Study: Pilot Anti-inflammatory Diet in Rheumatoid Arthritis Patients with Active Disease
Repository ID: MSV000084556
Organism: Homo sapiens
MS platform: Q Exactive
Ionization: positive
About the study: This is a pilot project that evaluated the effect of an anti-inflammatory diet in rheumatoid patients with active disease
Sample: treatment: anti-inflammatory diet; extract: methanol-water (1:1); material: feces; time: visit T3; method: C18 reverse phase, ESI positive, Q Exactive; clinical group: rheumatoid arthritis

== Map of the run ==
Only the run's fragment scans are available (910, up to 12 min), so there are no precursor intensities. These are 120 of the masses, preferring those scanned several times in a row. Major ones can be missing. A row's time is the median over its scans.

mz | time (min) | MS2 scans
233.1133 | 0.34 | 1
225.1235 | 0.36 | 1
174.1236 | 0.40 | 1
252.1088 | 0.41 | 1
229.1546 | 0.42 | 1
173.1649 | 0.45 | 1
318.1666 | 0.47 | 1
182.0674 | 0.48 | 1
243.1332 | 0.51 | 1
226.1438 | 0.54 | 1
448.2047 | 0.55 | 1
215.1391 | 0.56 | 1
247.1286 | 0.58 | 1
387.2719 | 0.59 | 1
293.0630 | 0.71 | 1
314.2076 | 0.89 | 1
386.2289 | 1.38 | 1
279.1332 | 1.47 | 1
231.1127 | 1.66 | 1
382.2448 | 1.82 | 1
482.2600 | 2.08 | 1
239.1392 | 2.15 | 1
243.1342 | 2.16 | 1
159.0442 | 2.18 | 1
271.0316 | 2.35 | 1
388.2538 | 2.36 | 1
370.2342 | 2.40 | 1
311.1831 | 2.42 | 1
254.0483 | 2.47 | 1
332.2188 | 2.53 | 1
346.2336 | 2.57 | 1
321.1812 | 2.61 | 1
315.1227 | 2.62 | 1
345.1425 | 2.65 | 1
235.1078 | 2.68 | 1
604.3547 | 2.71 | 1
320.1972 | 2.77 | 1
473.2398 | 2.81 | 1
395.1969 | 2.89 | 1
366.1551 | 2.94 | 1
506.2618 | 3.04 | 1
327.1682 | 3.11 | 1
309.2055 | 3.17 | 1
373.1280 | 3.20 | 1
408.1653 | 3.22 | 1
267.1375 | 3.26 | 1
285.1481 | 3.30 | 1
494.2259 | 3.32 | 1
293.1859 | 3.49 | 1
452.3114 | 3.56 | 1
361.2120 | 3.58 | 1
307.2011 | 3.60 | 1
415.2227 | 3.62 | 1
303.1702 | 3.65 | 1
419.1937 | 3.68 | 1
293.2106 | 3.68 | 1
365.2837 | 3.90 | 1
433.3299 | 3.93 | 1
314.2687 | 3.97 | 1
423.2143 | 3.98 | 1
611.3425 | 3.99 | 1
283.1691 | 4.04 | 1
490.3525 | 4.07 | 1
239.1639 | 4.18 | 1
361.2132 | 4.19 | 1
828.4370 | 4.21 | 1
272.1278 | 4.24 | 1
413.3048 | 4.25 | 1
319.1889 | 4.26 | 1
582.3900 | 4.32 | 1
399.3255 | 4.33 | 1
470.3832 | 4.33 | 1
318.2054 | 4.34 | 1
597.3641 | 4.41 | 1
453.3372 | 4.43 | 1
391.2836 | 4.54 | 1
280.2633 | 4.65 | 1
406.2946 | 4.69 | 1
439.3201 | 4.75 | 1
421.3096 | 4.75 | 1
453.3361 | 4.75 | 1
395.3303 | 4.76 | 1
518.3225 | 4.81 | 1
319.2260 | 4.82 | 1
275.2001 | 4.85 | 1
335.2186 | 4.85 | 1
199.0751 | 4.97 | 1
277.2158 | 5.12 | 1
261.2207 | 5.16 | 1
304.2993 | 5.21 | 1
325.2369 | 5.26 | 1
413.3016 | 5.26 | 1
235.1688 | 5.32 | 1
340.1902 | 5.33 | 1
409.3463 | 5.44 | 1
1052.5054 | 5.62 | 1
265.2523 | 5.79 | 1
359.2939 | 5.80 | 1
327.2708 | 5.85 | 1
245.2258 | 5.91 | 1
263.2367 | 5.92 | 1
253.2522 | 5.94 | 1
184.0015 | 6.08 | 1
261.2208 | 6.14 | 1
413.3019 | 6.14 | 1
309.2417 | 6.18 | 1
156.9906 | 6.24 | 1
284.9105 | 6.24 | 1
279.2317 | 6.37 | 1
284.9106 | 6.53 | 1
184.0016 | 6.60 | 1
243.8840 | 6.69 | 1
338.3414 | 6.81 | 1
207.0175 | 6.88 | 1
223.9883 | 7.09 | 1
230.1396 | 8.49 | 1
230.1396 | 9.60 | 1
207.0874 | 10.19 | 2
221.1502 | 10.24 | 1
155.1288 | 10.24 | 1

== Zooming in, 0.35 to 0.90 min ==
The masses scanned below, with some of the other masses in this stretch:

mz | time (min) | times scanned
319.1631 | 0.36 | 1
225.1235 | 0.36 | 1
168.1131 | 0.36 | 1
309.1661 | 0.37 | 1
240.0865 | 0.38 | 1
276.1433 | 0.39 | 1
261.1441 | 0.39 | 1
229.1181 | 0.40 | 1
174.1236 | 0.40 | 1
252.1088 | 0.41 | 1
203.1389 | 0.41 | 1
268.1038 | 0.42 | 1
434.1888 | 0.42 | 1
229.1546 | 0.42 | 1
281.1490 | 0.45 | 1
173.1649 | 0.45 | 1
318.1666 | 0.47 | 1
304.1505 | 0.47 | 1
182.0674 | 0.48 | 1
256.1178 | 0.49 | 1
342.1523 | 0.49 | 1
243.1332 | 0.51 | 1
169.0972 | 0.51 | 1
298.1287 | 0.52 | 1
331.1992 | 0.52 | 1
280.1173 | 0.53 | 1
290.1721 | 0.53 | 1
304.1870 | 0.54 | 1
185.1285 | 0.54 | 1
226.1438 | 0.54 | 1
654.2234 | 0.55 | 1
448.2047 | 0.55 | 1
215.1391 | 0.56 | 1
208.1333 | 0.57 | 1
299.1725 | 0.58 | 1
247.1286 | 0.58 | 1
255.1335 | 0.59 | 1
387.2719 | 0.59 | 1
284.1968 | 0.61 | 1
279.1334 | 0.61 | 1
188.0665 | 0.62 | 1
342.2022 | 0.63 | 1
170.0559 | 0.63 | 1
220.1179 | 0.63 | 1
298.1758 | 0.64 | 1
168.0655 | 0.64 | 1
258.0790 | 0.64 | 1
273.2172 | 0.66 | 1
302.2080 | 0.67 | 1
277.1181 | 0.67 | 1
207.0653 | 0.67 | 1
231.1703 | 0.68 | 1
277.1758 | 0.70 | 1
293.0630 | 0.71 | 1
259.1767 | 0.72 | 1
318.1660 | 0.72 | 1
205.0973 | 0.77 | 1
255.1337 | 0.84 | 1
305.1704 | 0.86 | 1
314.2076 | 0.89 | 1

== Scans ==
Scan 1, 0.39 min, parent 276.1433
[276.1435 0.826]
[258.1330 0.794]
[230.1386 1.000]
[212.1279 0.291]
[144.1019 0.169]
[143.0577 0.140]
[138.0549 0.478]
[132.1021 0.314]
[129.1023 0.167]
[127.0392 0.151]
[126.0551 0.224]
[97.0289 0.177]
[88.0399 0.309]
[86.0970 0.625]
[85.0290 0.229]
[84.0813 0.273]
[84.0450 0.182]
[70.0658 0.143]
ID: Composition C12H22NO6+; not identified further. (p = 1.00). Class: Carboxylic acids and derivatives.
Fragment ions: 70.0658 C4H8N+; 84.0450 C4H6NO+ loss of C8H16O5; 84.0813 C5H10N+ loss of C7H12O6; 85.0290 C4H5O2+ loss of C8H17NO4; 86.0970 C5H12N+ loss of C7H10O6; 88.0399 C3H6NO2+ loss of C9H16O4; 97.0289 C5H5O2+ loss of C7H17NO4; 126.0551 C6H8NO2+ loss of C6H14O4; 127.0392 C6H7O3+ loss of C6H15NO3; 132.1021 C6H14NO2+ loss of C6H8O4; 138.0549 C7H8NO2+; 144.1019 C7H14NO2+ loss of C5H8O4; 212.1279 C11H18NO3+ loss of CH2O2 + H2O; 230.1386 C11H20NO4+ loss of CH2O2; 258.1330 C12H20NO5+ loss of H2O; 276.1435 C12H22NO6+ precursor

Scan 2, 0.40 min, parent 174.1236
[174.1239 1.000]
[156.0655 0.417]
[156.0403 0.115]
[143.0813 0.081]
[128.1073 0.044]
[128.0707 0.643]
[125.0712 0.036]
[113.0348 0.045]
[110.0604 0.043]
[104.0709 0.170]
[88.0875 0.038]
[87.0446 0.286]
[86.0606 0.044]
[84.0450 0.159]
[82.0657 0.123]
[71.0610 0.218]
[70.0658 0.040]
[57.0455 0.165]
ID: Likely formula C7H15N3O2 ([M+H]+, ion C7H16N3O2+). (p = 0.93). Class: Carboxylic acids and derivatives.
Possible structures for C7H15N3O2 [M+H]+ (probability): CN=C(NC)NCCCC(=O)O (in silico) (0.22); other (0.78)
Fragment ions: 57.0455 C2H5N2+ loss of C5H11NO2; 70.0658 C4H8N+ loss of C3H8N2O2; 71.0610 C3H7N2+ loss of C4H9NO2; 82.0657 C5H8N+ loss of C2H8N2O2; 84.0450 C4H6NO+ loss of C3H10N2O; 86.0606 C4H8NO+ loss of C3H8N2O; 87.0446 C4H7O2+ loss of C3H9N3; 88.0875 C3H10N3+ loss of C4H6O2; 104.0709 C4H10NO2+ loss of C3H6N2; 110.0604 C6H8NO+; 125.0712 C6H9N2O+; 128.0707 C6H10NO2+ loss of CH6N2; 143.0813 C6H11N2O2+ loss of CH5N; 174.1239 C7H16N3O2+ precursor

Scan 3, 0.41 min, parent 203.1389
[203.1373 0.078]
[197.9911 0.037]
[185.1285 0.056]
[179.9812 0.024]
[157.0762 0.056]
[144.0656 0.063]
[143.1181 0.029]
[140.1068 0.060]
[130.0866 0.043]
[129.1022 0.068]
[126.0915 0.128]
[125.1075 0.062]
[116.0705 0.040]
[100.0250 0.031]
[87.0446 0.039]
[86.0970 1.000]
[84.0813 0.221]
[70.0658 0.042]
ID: Likely formula C9H18N2O3 ([M+H]+, ion C9H19N2O3+). (p = 0.83). Class: Carboxylic acids and derivatives.
Fragment ions: 70.0658 C4H8N+ loss of C5H11NO3; 84.0813 C5H10N+ loss of C4H9NO3; 86.0970 C5H12N+ loss of C4H7NO3; 116.0705 C5H10NO2+ loss of C4H9NO; 125.1075 C7H13N2+ loss of C2H6O3; 126.0915 C7H12NO+ loss of C2H7NO2; 129.1022 C6H13N2O+ loss of C3H6O2; 130.0866 C6H12NO2+ loss of C3H7NO; 140.1068 C8H14NO+ loss of CH5NO2; 144.0656 C6H10NO3+ loss of C3H9N; 185.1285 C9H17N2O2+ loss of H2O; 203.1373 C9H19N2O3+ precursor

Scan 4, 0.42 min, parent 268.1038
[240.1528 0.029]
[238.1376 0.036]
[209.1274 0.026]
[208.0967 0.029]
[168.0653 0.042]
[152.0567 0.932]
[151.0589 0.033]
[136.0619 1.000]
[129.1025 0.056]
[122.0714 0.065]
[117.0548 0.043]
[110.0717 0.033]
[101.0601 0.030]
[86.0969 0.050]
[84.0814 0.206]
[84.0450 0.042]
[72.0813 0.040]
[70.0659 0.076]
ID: Likely formula C10H13N5O4 ([M+H]+, ion C10H14N5O4+). (p = 0.95). Class: Purine nucleosides.
Possible structures for C10H13N5O4 [M+H]+ (probability): 2'-Deoxyguanosine, N=c1nc(O)c2ncn(C3CC(O)C(CO)O3)c2[nH]1 (0.20); O=c1[nH]c(NC2CC(O)C(CO)O2)nc2nc[nH]c12 (0.04); other (0.76)
Fragment ions: 70.0659 C4H8N+ loss of C6H6N4O4; 72.0813 C4H10N+ loss of C6H4N4O4; 84.0450 C4H6NO+ loss of C6H8N4O3; 84.0814 C5H10N+ loss of C5H4N4O4; 117.0548 C5H9O3+ loss of C5H5N5O; 122.0714 C6H8N3+ loss of C4H6N2O4; 136.0619 C5H6N5+ loss of C5H8O4; 152.0567 C5H6N5O+ loss of C5H8O3; 168.0653 C8H10NO3+ loss of C2H4N4O

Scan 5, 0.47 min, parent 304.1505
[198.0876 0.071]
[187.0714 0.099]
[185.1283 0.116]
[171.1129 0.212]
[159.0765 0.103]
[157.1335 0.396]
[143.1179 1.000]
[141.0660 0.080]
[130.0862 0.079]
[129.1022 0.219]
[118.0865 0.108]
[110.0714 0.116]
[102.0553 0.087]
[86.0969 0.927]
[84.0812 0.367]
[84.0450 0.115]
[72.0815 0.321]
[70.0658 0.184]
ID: Likely formula C12H21N3O6 ([M+H]+, ion C12H22N3O6+). (p = 0.96).
Possible structures for C12H21N3O6 [M+H]+ (probability): Gly-Ile-Asp, CCC(C)C(NC(=O)CN)C(=O)NC(CC(=O)O)C(=O)O (0.10); Gly-Leu-Asp, CC(C)CC(NC(=O)CN)C(=O)NC(CC(=O)O)C(=O)O (0.06); other (0.84)
Fragment ions: 70.0658 C4H8N+; 72.0815 C4H10N+; 84.0450 C4H6NO+; 84.0812 C5H10N+; 86.0969 C5H12N+; 102.0553 C4H8NO2+; 110.0714 C5H8N3+ loss of C7H14O6; 118.0865 C5H12NO2+ loss of C7H10N2O4; 129.1022 C6H13N2O+ loss of C6H9NO5; 130.0862 C6H12NO2+ loss of C6H10N2O4; 141.0660 C6H9N2O2+ loss of C6H13NO4; 143.1179 C7H15N2O+ loss of C5H7NO5; 157.1335 C8H17N2O+ loss of C4H5NO5; 159.0765 C6H11N2O3+ loss of C6H11NO3; 171.1129 C8H15N2O2+ loss of C4H7NO4; 185.1283 C9H17N2O2+ loss of C3H5NO4; 187.0714 C7H11N2O4+ loss of C5H11NO2; 198.0876 C8H12N3O3+ loss of C4H10O3

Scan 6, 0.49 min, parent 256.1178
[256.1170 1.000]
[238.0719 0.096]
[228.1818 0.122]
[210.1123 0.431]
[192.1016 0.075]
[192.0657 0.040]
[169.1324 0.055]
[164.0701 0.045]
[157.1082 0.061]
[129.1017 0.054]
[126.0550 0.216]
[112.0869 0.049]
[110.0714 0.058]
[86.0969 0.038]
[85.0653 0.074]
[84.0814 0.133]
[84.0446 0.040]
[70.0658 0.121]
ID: Composition C12H18NO5+; not identified further. (p = 0.94).
Fragment ions: 70.0658 C4H8N+ loss of C8H10O5; 84.0446 C4H6NO+ loss of C8H12O4; 84.0814 C5H10N+ loss of C7H8O5; 85.0653 C5H9O+ loss of C7H9NO4; 86.0969 C5H12N+ loss of C7H6O5; 126.0550 C6H8NO2+ loss of C6H10O3; 164.0701 C9H10NO2+ loss of C3H8O3; 192.0657 C10H10NO3+; 192.1016 C11H14NO2+ loss of CH2O2 + H2O; 210.1123 C11H16NO3+ loss of CH2O2; 256.1170 C12H18NO5+ precursor

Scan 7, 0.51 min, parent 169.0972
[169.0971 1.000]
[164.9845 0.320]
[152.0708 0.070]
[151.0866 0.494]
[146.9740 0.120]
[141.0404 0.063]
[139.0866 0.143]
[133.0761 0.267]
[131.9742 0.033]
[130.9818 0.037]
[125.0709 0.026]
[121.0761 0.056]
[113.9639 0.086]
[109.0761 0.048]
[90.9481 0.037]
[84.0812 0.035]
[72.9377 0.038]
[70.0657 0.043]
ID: Composition C8H13N2O2+; not identified further. (p = 0.97).
Possible structures for C8H12N2O2 [M+H]+ (probability): 2-[5-(2-hydroxyethyl)pyrazin-2-yl]ethanol, OCCc1cnc(CCO)cn1 (0.36); 2-[3-(2-hydroxyethyl)pyrazin-2-yl]ethanol, OCCc1nccnc1CCO (0.08); other (0.56)
Fragment ions: 70.0657 C4H8N+ loss of C4H5NO2; 84.0812 C5H10N+ loss of C3H3NO2; 109.0761 C6H9N2+ loss of C2H4O2; 121.0761 C7H9N2+ loss of CH4O2; 125.0709 C6H9N2O+ loss of C2H4O; 133.0761 C8H9N2+ loss of 2 H2O; 139.0866 C7H11N2O+ loss of CH2O; 151.0866 C8H11N2O+ loss of H2O; 152.0708 C8H10NO2+ loss of NH3; 169.0971 C8H13N2O2+ precursor

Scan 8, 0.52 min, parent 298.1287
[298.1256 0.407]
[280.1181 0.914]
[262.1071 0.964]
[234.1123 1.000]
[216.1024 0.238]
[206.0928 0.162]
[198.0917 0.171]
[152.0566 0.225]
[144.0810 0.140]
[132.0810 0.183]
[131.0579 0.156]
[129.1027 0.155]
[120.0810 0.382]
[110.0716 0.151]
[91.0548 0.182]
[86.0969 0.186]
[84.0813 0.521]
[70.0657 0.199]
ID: Likely formula C14H19NO6 ([M+H]+, ion C14H20NO6+). (p = 0.95).
Possible structures for C14H19NO6 [M+H]+ (probability): O=C(O)C(Cc1ccccc1)NCC1(O)OCC(O)C1O (0.15); O=C(O)C(Cc1ccccc1)NCC(=O)C(O)C(O)CO (0.13); other (0.72)
Fragment ions: 70.0657 C4H8N+; 84.0813 C5H10N+; 86.0969 C5H12N+; 91.0548 C7H7+; 120.0810 C8H10N+ loss of C6H10O6; 132.0810 C9H10N+ loss of C5H10O6; 144.0810 C10H10N+ loss of C4H10O6; 198.0917 C13H12NO+; 216.1024 C13H14NO2+; 234.1123 C13H16NO3+ loss of CH2O2 + H2O; 262.1071 C14H16NO4+ loss of 2 H2O; 280.1181 C14H18NO5+ loss of H2O; 298.1256 C14H20NO6+ precursor

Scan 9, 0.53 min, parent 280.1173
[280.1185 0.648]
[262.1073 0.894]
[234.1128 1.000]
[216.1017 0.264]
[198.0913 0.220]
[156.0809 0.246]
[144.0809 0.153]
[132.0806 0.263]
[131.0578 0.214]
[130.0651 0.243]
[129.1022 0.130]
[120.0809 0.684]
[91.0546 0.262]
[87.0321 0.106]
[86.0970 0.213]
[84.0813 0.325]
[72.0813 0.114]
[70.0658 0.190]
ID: Comes out with scan 8, and together they fit one molecule, C14H19NO6, as [M+H]+ there and [M+H-H2O]+ here. The ion is then C14H18NO5+.
Fragment ions: 70.0658 C4H8N+; 72.0813 C4H10N+; 84.0813 C5H10N+ loss of C9H8O5; 86.0970 C5H12N+ loss of C9H6O5; 91.0546 C7H7+ loss of C7H11NO5; 120.0809 C8H10N+ loss of C6H8O5; 130.0651 C9H8N+ loss of C5H10O5; 132.0806 C9H10N+ loss of C5H8O5; 144.0809 C10H10N+ loss of C4H8O5; 156.0809 C11H10N+ loss of C3H8O5; 198.0913 C13H12NO+; 216.1017 C13H14NO2+ loss of CH2O2 + H2O; 234.1128 C13H16NO3+ loss of CH2O2; 262.1073 C14H16NO4+ loss of H2O; 280.1185 C14H18NO5+ precursor

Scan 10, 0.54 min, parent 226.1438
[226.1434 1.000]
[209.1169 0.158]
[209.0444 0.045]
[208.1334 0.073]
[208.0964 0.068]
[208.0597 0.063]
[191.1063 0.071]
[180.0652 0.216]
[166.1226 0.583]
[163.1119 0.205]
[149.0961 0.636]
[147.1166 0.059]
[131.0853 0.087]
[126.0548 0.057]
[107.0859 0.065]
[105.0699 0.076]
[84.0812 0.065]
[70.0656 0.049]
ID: Composition C12H20NO3+; not identified further. (p = 0.98).
Fragment ions: 70.0656 C4H8N+ loss of C8H12O3; 84.0812 C5H10N+ loss of C7H10O3; 105.0699 C8H9+ loss of C4H11NO3; 107.0859 C8H11+ loss of C4H9NO3; 126.0548 C6H8NO2+ loss of C6H12O; 131.0853 C10H11+; 147.1166 C11H15+ loss of CH5NO3; 149.0961 C10H13O+ loss of C2H7NO2; 163.1119 C11H15O+ loss of CH5NO2; 166.1226 C10H16NO+ loss of C2H4O2; 191.1063 C12H15O2+ loss of H2O + NH3; 208.1334 C12H18NO2+ loss of H2O; 209.1169 C12H17O3+ loss of NH3; 226.1434 C12H20NO3+ precursor

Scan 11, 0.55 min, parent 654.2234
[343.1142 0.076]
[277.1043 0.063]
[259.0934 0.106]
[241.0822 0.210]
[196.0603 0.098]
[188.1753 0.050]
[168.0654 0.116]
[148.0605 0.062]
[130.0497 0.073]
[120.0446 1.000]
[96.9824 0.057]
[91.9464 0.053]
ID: Composition C27H36N5O14+; not identified further. (p = 0.95). Class: Carboxylic acids and derivatives.
Fragment ions: 120.0446 C7H6NO+; 130.0497 C5H8NO3+; 148.0605 C5H10NO4+; 168.0654 C8H10NO3+; 188.1753 C9H22N3O+; 196.0603 C9H10NO4+; 241.0822 C10H13N2O5+; 259.0934 C10H15N2O6+; 277.1043 C10H17N2O7+; 343.1142 C14H19N2O8+

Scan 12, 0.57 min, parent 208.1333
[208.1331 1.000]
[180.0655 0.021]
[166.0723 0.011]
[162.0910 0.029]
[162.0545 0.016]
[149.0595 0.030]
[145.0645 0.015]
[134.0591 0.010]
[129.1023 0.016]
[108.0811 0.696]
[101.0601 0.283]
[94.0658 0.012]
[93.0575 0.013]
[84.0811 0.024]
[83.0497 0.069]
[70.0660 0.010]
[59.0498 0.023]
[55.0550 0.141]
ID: Composition C12H18NO2+; not identified further. (p = 1.00).
Fragment ions: 55.0550 C4H7+ loss of C8H11NO2; 83.0497 C5H7O+ loss of C7H11NO; 101.0601 C5H9O2+ loss of C7H9N; 108.0811 C7H10N+ loss of C5H8O2; 149.0595 C9H9O2+ loss of C3H9N; 162.0910 C10H12NO+ loss of C2H6O; 208.1331 C12H18NO2+ precursor

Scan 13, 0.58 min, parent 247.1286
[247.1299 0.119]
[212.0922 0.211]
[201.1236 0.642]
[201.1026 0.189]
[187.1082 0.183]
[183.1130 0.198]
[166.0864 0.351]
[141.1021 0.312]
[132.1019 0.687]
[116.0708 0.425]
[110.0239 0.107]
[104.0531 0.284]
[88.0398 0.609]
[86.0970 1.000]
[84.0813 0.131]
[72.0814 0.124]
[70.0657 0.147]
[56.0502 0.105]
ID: Tentative: aspartylleucine (C10H18N2O5, [M+H]+), CC(C)CC(NC(=O)C(N)CC(=O)O)C(=O)O, or a close isomer. Belongs to Carboxylic acids and derivatives.
Fragment ions: 56.0502 C3H6N+ loss of C7H13NO5; 70.0657 C4H8N+ loss of C6H11NO5; 72.0814 C4H10N+ loss of C6H9NO5; 84.0813 C5H10N+ loss of C5H9NO5; 86.0970 C5H12N+ loss of C5H7NO5; 88.0398 C3H6NO2+ loss of C7H13NO3; 110.0239 C5H4NO2+; 116.0708 C5H10NO2+ loss of C5H9NO3; 132.1019 C6H14NO2+ loss of C4H5NO3; 141.1021 C7H13N2O+ loss of C3H6O4; 166.0864 C9H12NO2+; 183.1130 C9H15N2O2+ loss of CH2O2 + H2O; 187.1082 C8H15N2O3+ loss of C2H4O2; 201.1236 C9H17N2O3+ loss of CH2O2; 212.0922 C10H14NO4+ loss of H2O + NH3; 247.1299 C10H19N2O5+ precursor

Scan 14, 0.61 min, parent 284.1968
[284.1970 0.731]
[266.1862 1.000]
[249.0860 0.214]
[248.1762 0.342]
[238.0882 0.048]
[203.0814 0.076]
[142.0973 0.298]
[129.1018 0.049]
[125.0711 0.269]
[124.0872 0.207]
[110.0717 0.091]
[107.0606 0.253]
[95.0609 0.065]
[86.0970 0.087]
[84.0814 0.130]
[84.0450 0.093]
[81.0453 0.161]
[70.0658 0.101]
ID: Likely formula C14H25N3O3 ([M+H]+, ion C14H26N3O3+). (p = 0.95).
Possible structures for C14H25N3O3 [M+H]+ (probability): CCCCCC(O)CC(=O)NC(CO)Cc1cnc[nH]1 (in silico) (0.07); CCC(O)CCCCC(=O)NC(CO)Cc1cnc[nH]1 (in silico) (0.03); O=C(CCCCCCCO)NC(CO)Cc1cnc[nH]1 (in silico) (0.03); other (0.87)
Fragment ions: 70.0658 C4H8N+; 81.0453 C4H5N2+; 84.0450 C4H6NO+; 84.0814 C5H10N+; 86.0970 C5H12N+ loss of C9H14N2O3; 95.0609 C5H7N2+ loss of C9H19NO3; 107.0606 C6H7N2+ loss of C8H19NO3; 110.0717 C5H8N3+ loss of C9H18O3; 124.0872 C6H10N3+ loss of C8H16O3; 125.0711 C6H9N2O+ loss of C8H17NO2; 129.1018 C6H13N2O+ loss of C8H13NO2; 142.0973 C6H12N3O+ loss of C8H14O2; 248.1762 C14H22N3O+ loss of 2 H2O; 266.1862 C14H24N3O2+ loss of H2O; 284.1970 C14H26N3O3+ precursor

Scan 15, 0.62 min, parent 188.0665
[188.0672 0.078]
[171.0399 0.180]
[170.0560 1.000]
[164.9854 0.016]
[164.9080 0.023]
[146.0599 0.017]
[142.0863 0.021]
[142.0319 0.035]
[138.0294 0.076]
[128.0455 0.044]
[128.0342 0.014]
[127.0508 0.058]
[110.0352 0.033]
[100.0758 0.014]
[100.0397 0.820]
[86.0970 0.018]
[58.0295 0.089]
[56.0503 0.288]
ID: Composition C6H10N3O4+; not identified further. (p = 0.99).
Fragment ions: 56.0503 C3H6N+ loss of C3H4N2O4; 58.0295 C2H4NO+ loss of C4H6N2O3; 100.0397 C4H6NO2+ loss of C2H4N2O2; 127.0508 C5H7N2O2+ loss of CH3NO2; 128.0455 C4H6N3O2+ loss of C2H4O2; 138.0294 C5H4N3O2+; 170.0560 C6H8N3O3+ loss of H2O; 171.0399 C6H7N2O4+ loss of NH3; 188.0672 C6H10N3O4+ precursor

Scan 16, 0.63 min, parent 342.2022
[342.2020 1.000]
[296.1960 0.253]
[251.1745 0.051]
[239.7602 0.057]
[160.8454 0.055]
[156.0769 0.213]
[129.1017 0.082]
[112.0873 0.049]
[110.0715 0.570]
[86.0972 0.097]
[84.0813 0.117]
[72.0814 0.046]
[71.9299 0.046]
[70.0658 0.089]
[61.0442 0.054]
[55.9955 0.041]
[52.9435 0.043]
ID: Composition C16H28N3O5+; not identified further. Another ion of the same compound would help confirm this. (p = 0.97).
Fragment ions: 70.0658 C4H8N+; 72.0814 C4H10N+; 84.0813 C5H10N+; 86.0972 C5H12N+; 110.0715 C5H8N3+; 112.0873 C5H10N3+; 129.1017 C6H13N2O+; 156.0769 C6H10N3O2+ loss of C10H18O3; 342.2020 C16H28N3O5+ precursor

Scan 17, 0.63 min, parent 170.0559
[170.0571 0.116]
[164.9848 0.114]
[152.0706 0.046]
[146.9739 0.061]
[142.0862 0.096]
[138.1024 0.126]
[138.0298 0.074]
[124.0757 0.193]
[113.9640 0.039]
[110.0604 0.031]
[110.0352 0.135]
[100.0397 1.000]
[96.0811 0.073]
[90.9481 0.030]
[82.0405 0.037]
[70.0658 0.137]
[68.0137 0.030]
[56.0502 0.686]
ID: Composition C6H8N3O3+; not identified further. (p = 0.97).
Fragment ions: 56.0502 C3H6N+ loss of C3H2N2O3; 70.0658 C4H8N+ loss of C2N2O3; 100.0397 C4H6NO2+ loss of C2H2N2O; 110.0352 C4H4N3O+ loss of C2H4O2; 138.0298 C5H4N3O2+ loss of CH4O; 170.0571 C6H8N3O3+ precursor

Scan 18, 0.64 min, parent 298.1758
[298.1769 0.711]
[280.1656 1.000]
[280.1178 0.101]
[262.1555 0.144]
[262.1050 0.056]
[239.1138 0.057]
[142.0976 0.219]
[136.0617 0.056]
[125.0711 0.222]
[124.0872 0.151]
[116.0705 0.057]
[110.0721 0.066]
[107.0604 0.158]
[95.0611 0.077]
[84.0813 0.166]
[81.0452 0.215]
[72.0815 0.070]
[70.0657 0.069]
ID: Likely formula C14H23N3O4 ([M+H]+, ion C14H24N3O4+). (p = 0.91). Class: Fatty Acyls.
Possible structures for C14H23N3O4 [M+H]+ (probability): O=C(O)CCCCCCC(=O)NC(CO)Cc1cnc[nH]1 (in silico) (0.20); other (0.80)
Fragment ions: 70.0657 C4H8N+; 72.0815 C4H10N+; 81.0452 C4H5N2+; 84.0813 C5H10N+; 95.0611 C5H7N2+; 107.0604 C6H7N2+ loss of C8H17NO4; 110.0721 C5H8N3+ loss of C9H16O4; 116.0705 C5H10NO2+ loss of C9H14N2O2; 124.0872 C6H10N3+ loss of C8H14O4; 125.0711 C6H9N2O+ loss of C8H15NO3; 142.0976 C6H12N3O+ loss of C8H12O3; 262.1555 C14H20N3O2+ loss of 2 H2O; 280.1656 C14H22N3O3+ loss of H2O; 298.1769 C14H24N3O4+ precursor

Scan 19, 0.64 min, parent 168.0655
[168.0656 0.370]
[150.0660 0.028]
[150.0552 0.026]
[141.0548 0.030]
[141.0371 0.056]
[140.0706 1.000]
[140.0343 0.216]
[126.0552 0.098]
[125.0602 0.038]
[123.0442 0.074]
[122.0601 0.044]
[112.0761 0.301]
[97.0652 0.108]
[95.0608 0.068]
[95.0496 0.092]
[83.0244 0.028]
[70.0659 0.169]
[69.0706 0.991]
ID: Composition C8H10NO3+; not identified further. (p = 0.99).
Fragment ions: 69.0706 C5H9+ loss of C3HNO3; 70.0659 C4H8N+ loss of C4H2O3; 95.0496 C6H7O+ loss of C2H3NO2; 97.0652 C6H9O+ loss of C2HNO2; 112.0761 C6H10NO+ loss of C2O2; 122.0601 C7H8NO+ loss of CH2O2; 123.0442 C7H7O2+ loss of CH3NO; 126.0552 C6H8NO2+ loss of C2H2O; 140.0343 C6H6NO3+ loss of C2H4; 140.0706 C7H10NO2+ loss of CO; 168.0656 C8H10NO3+ precursor

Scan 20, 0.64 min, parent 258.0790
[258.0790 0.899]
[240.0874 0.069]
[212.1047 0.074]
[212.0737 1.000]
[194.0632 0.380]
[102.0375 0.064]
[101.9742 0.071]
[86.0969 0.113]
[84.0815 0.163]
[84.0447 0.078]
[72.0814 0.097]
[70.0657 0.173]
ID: Likely formula C11H15NO4S ([M+H]+, ion C11H16NO4S+). (p = 0.77).
Possible structures for C11H15NO4S [M+H]+ (probability): 2-(benzenesulfonamido)-3-methylbutanoic acid, CC(C)C(NS(=O)(=O)c1ccccc1)C(=O)O (0.22); other (0.78)
Fragment ions: 70.0657 C4H8N+ loss of C7H8O4S; 72.0814 C4H10N+ loss of C7H6O4S; 84.0447 C4H6NO+ loss of C7H10O3S; 84.0815 C5H10N+ loss of C6H6O4S; 86.0969 C5H12N+ loss of C6H4O4S; 102.0375 C4H8NS+ loss of C7H8O4; 194.0632 C10H12NOS+ loss of CH2O2 + H2O; 212.0737 C10H14NO2S+ loss of CH2O2; 258.0790 C11H16NO4S+ precursor

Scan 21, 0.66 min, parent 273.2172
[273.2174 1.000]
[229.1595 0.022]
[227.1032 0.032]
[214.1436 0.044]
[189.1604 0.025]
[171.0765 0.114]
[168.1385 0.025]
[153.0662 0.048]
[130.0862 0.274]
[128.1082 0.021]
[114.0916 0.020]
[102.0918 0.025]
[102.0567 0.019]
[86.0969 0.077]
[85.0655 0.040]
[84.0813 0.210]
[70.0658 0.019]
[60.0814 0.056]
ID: Composition C14H29N2O3+; not identified further. (p = 0.99). Class: Carboxylic acids and derivatives.
Fragment ions: 60.0814 C3H10N+; 70.0658 C4H8N+; 84.0813 C5H10N+ loss of C9H19NO3; 85.0655 C5H9O+ loss of C9H20N2O2; 86.0969 C5H12N+ loss of C9H17NO3; 102.0918 C5H12NO+ loss of C9H17NO2; 114.0916 C6H12NO+ loss of C8H17NO2; 130.0862 C6H12NO2+ loss of C8H17NO; 168.1385 C10H18NO+ loss of C4H11NO2; 189.1604 C9H21N2O2+ loss of C5H8O; 214.1436 C11H20NO3+ loss of C3H9N; 273.2174 C14H29N2O3+ precursor

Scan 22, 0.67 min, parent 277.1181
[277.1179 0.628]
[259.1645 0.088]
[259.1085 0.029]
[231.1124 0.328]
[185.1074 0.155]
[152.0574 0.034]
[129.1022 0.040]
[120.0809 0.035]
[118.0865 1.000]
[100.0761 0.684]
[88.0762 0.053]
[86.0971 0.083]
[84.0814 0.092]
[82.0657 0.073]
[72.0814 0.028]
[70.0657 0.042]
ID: Likely formula C14H16N2O4 ([M+H]+, ion C14H17N2O4+). (p = 0.71).
Fragment ions: 70.0657 C4H8N+; 82.0657 C5H8N+ loss of C9H9NO4; 84.0814 C5H10N+ loss of C9H7NO4; 86.0971 C5H12N+ loss of C9H5NO4; 88.0762 C4H10NO+ loss of C10H7NO3; 100.0761 C5H10NO+ loss of C9H7NO3; 118.0865 C5H12NO2+ loss of C9H5NO2; 129.1022 C6H13N2O+ loss of C8H4O3; 185.1074 C12H13N2+ loss of C2H4O4; 231.1124 C13H15N2O2+ loss of CH2O2; 277.1179 C14H17N2O4+ precursor

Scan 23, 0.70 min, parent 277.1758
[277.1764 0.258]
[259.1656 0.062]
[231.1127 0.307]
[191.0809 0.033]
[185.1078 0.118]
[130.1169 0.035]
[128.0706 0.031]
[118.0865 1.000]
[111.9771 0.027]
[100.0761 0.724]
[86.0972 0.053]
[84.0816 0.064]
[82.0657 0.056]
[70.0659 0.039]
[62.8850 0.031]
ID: Likely formula C12H24N2O5 ([M+H]+, ion C12H25N2O5+). (p = 0.97). Class: Carboxylic acids and derivatives.
Fragment ions: 82.0657 C5H8N+ loss of C7H17NO5; 84.0816 C5H10N+ loss of C7H15NO5; 86.0972 C5H12N+ loss of C7H13NO5; 100.0761 C5H10NO+ loss of C7H15NO4; 118.0865 C5H12NO2+ loss of C7H13NO3; 259.1656 C12H23N2O4+ loss of H2O; 277.1764 C12H25N2O5+ precursor

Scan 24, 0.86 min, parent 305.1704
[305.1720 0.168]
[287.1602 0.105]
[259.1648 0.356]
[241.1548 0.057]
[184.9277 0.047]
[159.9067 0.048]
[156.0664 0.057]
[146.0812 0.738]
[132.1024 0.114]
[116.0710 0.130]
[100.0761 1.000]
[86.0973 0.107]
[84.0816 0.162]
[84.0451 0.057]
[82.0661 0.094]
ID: Likely formula C13H24N2O6 ([M+H]+, ion C13H25N2O6+). (p = 0.99). Class: Carboxylic acids and derivatives.
Possible structures for C13H24N2O6 [M+H]+ (probability): CCC(C)C(NC(=O)C(NC(C)C(=O)O)C(C)O)C(=O)O (in silico) (0.05); CCC(C)C(NC(=O)C(C)NC(C(=O)O)C(C)O)C(=O)O (in silico) (0.05); other (0.90)
Fragment ions: 82.0661 C5H8N+; 84.0451 C4H6NO+; 84.0816 C5H10N+; 86.0973 C5H12N+; 100.0761 C5H10NO+; 116.0710 C5H10NO2+ loss of C8H15NO4; 132.1024 C6H14NO2+ loss of C7H11NO4; 146.0812 C6H12NO3+ loss of C7H13NO3; 156.0664 C7H10NO3+ loss of C6H15NO3; 241.1548 C12H21N2O3+ loss of CH2O2 + H2O; 259.1648 C12H23N2O4+ loss of CH2O2; 287.1602 C13H23N2O5+ loss of H2O; 305.1720 C13H25N2O6+ precursor

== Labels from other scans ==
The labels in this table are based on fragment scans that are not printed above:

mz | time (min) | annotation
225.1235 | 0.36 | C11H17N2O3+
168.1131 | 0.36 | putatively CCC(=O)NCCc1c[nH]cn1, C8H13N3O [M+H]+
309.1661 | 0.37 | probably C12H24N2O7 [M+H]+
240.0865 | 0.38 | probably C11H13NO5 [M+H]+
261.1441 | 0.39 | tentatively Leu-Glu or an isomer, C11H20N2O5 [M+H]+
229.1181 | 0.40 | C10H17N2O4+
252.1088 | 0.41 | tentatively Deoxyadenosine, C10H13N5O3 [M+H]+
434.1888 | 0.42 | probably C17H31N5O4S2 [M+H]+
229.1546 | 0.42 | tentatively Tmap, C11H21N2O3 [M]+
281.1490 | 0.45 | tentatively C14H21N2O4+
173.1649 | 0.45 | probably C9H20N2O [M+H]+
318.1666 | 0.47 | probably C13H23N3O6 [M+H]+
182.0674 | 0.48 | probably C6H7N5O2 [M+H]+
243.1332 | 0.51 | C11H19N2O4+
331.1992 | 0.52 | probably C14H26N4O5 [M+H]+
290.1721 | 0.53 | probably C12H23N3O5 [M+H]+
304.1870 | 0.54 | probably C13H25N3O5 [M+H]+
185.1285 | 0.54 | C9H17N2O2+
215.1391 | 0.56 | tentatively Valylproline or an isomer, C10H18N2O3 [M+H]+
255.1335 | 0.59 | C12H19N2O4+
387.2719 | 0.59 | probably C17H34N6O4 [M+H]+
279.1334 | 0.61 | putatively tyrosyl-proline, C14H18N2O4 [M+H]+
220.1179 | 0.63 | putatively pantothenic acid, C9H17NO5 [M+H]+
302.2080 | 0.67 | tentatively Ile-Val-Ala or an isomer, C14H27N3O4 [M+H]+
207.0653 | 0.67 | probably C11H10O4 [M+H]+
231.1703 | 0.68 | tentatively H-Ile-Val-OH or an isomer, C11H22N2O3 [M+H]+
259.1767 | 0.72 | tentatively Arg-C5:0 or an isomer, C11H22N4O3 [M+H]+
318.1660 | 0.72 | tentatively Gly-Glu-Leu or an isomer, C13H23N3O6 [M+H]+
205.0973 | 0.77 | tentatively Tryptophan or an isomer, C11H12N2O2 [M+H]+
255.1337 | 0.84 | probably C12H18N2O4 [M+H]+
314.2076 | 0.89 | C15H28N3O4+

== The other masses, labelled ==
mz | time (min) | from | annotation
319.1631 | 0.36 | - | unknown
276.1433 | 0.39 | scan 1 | C12H22NO6+
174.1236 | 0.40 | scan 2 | probably C7H15N3O2 [M+H]+
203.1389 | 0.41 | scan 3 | probably C9H18N2O3 [M+H]+
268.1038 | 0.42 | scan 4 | probably C10H13N5O4 [M+H]+
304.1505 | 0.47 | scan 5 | probably C12H21N3O6 [M+H]+
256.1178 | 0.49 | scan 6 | C12H18NO5+
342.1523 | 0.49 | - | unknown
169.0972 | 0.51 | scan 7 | C8H13N2O2+
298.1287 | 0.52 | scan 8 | probably C14H19NO6 [M+H]+
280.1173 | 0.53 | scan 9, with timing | probably [M+H-H2O]+ of the molecule that gives 298.1287 (C14H19NO6)
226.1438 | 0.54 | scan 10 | C12H20NO3+
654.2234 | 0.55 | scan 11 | C27H36N5O14+
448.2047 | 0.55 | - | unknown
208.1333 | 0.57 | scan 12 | C12H18NO2+
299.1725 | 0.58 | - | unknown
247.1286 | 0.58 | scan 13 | tentatively aspartylleucine or an isomer, C10H18N2O5 [M+H]+
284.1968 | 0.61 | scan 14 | probably C14H25N3O3 [M+H]+
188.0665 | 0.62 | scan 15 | C6H10N3O4+
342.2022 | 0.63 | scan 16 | probably C16H28N3O5+
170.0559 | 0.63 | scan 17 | C6H8N3O3+
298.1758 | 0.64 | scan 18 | probably C14H23N3O4 [M+H]+
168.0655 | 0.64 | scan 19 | C8H10NO3+
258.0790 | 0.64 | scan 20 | probably C11H15NO4S [M+H]+
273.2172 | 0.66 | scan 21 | C14H29N2O3+
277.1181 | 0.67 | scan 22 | probably C14H16N2O4 [M+H]+
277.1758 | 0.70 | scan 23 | probably C12H24N2O5 [M+H]+
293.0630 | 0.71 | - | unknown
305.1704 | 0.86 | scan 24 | probably C13H24N2O6 [M+H]+

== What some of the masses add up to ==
- At 0.52 min, 2 masses probably come from one molecule, C14H19NO6: 298.1287 [M+H]+ and 280.1173 [M+H-H2O]+.